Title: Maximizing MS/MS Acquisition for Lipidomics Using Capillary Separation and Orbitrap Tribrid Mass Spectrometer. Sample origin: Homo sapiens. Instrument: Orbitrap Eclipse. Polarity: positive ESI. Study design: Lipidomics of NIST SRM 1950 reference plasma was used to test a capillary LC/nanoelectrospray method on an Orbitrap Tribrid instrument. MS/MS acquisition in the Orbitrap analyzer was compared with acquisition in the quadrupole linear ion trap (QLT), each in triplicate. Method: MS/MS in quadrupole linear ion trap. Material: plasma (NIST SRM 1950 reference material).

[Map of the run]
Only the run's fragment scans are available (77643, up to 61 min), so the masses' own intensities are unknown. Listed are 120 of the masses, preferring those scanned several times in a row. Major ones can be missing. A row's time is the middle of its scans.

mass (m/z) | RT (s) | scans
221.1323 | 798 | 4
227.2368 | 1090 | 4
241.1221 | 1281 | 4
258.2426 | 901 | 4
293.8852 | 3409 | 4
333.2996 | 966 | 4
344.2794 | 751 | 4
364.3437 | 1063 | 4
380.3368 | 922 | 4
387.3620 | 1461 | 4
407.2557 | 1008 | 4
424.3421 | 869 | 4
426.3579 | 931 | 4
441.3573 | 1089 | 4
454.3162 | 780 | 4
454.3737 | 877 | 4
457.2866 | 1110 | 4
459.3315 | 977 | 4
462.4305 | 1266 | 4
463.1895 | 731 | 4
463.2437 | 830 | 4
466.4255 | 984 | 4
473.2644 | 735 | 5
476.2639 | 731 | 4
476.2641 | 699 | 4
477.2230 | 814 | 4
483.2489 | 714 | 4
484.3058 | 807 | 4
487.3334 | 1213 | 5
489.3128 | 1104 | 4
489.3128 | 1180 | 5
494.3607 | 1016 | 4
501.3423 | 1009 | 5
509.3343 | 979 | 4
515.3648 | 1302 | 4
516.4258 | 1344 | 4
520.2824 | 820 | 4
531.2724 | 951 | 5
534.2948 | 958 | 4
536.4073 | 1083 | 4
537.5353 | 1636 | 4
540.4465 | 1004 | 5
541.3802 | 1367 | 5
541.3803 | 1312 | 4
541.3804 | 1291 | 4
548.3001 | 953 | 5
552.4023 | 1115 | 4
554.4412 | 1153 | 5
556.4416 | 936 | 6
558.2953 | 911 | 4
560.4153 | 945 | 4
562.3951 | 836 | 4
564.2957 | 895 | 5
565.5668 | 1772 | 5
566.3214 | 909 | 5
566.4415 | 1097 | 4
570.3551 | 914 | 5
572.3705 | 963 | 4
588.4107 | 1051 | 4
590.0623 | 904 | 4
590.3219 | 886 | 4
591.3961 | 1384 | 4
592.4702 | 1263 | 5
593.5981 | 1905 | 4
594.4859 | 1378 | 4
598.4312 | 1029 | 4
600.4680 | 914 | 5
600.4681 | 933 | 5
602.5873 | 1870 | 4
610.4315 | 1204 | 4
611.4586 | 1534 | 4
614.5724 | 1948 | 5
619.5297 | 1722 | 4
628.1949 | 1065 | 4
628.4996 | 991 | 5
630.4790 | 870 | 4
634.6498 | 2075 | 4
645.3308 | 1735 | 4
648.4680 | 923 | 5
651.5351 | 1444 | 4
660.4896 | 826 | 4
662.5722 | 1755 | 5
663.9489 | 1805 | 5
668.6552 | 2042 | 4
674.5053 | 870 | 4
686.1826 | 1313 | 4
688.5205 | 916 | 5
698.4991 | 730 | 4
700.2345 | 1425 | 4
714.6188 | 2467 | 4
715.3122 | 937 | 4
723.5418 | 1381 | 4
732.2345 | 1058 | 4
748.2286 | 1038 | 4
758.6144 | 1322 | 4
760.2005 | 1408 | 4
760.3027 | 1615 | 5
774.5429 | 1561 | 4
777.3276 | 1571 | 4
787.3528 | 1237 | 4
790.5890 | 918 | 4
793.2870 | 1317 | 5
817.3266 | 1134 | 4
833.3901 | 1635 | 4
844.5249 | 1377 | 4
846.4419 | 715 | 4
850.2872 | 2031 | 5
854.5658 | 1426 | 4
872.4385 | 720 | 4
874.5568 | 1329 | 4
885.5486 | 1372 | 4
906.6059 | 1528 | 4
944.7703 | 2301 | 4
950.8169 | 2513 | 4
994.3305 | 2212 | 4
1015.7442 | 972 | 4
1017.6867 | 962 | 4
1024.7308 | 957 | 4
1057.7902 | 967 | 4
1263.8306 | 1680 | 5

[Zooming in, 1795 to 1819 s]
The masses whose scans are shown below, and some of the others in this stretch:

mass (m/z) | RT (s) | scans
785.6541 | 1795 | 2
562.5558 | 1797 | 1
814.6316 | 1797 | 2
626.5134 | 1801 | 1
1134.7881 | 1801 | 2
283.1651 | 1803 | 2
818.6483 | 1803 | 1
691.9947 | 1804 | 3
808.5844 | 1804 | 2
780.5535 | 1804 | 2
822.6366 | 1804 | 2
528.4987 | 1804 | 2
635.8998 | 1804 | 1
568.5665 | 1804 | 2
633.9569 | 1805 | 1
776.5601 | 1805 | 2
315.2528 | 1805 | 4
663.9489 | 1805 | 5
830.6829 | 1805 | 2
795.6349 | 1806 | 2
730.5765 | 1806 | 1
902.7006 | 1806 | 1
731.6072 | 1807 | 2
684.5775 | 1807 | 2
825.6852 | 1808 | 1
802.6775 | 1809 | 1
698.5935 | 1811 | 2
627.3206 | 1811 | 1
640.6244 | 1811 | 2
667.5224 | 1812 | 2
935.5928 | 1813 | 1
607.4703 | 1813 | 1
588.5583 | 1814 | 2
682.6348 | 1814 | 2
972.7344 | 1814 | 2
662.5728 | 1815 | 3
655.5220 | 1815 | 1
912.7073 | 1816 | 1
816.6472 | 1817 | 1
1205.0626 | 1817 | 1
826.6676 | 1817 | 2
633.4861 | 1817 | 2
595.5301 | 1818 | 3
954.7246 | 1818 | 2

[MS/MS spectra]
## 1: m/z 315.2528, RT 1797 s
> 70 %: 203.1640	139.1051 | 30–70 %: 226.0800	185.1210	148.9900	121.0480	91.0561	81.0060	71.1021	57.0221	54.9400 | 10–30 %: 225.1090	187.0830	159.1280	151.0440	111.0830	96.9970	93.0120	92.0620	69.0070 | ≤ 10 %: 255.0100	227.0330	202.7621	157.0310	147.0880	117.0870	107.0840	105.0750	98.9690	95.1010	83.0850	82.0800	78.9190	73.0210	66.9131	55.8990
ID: Best ion formula, uncertain: C18H35O4+. Much of the strong signal is not assigned to this ion.

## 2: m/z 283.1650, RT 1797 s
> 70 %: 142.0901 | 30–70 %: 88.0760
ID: Best ion formula, uncertain: C14H23N2O4+. This scan alone may not settle the call. Much of the strong signal is not assigned to this ion.

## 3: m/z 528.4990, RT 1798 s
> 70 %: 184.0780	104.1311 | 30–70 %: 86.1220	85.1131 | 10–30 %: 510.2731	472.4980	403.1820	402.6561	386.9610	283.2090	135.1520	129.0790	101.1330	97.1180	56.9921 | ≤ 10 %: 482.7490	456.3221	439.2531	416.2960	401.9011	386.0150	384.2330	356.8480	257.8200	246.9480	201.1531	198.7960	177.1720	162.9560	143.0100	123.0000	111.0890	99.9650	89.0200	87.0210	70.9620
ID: Best ion formula, uncertain: C32H66NO4+. Much of the strong signal is not assigned to this ion.

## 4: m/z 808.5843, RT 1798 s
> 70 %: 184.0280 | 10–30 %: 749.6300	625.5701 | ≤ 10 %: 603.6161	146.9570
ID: A weak lead: PC 38:5, C46H82NO8P, [M+H]+.
Annotated peaks:
- m/z 184.0280 C8H9O3P+•

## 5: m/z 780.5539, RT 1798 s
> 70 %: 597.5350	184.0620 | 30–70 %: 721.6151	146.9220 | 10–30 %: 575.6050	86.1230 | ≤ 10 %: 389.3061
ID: Best ion formula, uncertain: C44H79NO8P+.

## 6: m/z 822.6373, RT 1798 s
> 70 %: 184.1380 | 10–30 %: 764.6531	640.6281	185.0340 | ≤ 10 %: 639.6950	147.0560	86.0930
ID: Best ion formula, uncertain: C48H89NO7P+.

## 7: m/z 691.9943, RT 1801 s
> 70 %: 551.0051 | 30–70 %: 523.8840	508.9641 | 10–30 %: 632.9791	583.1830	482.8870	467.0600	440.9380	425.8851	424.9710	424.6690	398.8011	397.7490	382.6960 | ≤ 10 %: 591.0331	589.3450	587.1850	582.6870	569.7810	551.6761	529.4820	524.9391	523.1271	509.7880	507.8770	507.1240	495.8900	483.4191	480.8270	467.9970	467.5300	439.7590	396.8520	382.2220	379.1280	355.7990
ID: Likely inorganic or metal-containing ion.

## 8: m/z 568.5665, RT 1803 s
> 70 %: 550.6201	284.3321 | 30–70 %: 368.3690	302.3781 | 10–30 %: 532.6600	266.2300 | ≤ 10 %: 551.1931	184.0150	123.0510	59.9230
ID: Best ion formula, uncertain: C36H74NO3+. Much of the strong signal is not assigned to this ion.

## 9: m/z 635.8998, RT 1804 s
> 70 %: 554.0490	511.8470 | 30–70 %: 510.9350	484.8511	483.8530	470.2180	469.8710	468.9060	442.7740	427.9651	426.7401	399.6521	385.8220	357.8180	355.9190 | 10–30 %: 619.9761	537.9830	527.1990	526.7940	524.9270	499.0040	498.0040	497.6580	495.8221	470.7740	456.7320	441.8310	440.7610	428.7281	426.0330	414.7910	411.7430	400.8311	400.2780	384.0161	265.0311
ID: Likely inorganic or metal-containing ion.

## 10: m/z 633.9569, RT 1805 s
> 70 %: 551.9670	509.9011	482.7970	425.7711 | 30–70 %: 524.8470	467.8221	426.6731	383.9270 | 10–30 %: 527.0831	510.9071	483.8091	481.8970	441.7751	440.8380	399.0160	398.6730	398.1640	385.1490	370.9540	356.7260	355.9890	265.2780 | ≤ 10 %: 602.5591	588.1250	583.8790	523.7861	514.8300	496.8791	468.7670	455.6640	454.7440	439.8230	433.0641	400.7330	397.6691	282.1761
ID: Likely inorganic or metal-containing ion.

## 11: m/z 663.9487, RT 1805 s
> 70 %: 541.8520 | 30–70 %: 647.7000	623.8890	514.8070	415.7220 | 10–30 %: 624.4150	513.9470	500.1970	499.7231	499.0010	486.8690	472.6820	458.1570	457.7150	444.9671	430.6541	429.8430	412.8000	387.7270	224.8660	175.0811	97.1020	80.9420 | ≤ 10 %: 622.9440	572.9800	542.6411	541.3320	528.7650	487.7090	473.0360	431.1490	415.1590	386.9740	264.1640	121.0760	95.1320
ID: Likely inorganic or metal-containing ion.

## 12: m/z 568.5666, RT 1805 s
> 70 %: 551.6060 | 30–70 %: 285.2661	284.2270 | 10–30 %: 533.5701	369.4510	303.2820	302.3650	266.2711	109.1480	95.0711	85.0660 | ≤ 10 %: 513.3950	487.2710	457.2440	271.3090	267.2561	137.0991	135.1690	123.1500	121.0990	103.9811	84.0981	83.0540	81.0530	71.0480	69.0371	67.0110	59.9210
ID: Best ion formula, uncertain: C36H74NO3+. Much of the strong signal is not assigned to this ion.

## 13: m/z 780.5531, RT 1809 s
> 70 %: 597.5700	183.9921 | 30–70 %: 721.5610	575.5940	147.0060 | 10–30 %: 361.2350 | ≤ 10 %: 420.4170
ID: Probably PC 34:2, C42H80NO8P, as [M+Na]+. This ion alone may not settle the call.
Annotated peaks:
- m/z 420.4170 C26H55NNaO+

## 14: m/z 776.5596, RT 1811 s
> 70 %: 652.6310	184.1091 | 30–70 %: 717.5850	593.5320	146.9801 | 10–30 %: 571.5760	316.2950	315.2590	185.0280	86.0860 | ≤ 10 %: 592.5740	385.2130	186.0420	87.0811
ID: A weak lead: PE 40:5, C45H80NO8P, [M+H-H2O]+.

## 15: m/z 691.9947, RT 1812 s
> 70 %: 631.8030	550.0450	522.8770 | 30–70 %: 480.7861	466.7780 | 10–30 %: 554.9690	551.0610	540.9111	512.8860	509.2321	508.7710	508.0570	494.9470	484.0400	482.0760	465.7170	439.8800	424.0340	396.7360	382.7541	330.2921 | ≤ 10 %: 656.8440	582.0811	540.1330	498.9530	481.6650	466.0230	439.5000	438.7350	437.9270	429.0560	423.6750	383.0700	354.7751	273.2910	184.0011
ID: Likely inorganic or metal-containing ion.

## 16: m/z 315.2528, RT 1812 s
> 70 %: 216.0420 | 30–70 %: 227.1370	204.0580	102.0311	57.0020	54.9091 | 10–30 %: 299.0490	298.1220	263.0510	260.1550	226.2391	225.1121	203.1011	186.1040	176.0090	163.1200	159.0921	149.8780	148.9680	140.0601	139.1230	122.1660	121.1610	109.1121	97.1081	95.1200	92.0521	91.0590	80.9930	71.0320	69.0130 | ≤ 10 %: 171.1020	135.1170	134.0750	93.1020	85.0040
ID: Unknown.

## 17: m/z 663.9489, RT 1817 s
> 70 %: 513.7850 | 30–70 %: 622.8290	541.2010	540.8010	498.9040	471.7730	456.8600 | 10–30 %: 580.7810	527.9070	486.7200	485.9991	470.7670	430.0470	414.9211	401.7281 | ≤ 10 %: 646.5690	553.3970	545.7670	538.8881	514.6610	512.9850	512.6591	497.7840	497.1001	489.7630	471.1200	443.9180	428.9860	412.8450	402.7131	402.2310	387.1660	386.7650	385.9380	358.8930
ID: Likely inorganic or metal-containing ion.

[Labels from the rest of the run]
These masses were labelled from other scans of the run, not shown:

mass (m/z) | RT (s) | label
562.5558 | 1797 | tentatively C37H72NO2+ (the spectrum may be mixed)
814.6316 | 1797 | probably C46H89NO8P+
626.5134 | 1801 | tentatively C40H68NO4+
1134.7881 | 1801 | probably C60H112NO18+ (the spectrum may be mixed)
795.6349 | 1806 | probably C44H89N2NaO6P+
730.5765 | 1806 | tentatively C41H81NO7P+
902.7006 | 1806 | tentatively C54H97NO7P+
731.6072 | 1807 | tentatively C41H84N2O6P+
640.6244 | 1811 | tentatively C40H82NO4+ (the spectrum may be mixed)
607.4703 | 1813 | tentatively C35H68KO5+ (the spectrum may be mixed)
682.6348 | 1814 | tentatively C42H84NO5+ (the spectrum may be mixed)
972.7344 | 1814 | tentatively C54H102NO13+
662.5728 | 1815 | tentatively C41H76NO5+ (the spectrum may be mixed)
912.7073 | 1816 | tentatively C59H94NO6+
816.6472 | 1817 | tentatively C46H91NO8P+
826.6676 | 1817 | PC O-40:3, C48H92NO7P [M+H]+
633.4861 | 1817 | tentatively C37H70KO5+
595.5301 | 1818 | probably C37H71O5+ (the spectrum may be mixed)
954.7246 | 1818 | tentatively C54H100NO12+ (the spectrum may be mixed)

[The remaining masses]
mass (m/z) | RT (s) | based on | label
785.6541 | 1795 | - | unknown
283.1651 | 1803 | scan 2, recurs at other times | tentatively C14H23N2O4+ (the spectrum may be mixed) (perhaps background, or a peak's tail)
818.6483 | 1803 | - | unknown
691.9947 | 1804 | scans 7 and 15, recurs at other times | probably an inorganic or metal-containing ion (perhaps background, or a peak's tail)
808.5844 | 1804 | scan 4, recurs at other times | tentatively PC 38:5, C46H82NO8P [M+H]+ (perhaps background, or a peak's tail)
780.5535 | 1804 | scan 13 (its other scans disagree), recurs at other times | likely PC 34:2, C42H80NO8P [M+Na]+ (perhaps background, or a peak's tail)
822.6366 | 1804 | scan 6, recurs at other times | tentatively C48H89NO7P+ (perhaps background, or a peak's tail)
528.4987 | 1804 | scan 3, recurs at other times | tentatively C32H66NO4+ (the spectrum may be mixed) (perhaps background, or a peak's tail)
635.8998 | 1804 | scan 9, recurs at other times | probably an inorganic or metal-containing ion (perhaps background, or a peak's tail)
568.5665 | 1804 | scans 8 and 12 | tentatively C36H74NO3+ (the spectrum may be mixed)
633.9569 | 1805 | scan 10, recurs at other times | probably an inorganic or metal-containing ion (perhaps background, or a peak's tail)
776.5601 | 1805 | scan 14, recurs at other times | tentatively PE 40:5, C45H80NO8P [M+H-H2O]+ (perhaps background, or a peak's tail)
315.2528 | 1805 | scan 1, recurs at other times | tentatively C18H35O4+ (the spectrum may be mixed) (perhaps background, or a peak's tail)
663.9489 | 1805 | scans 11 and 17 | probably an inorganic or metal-containing ion
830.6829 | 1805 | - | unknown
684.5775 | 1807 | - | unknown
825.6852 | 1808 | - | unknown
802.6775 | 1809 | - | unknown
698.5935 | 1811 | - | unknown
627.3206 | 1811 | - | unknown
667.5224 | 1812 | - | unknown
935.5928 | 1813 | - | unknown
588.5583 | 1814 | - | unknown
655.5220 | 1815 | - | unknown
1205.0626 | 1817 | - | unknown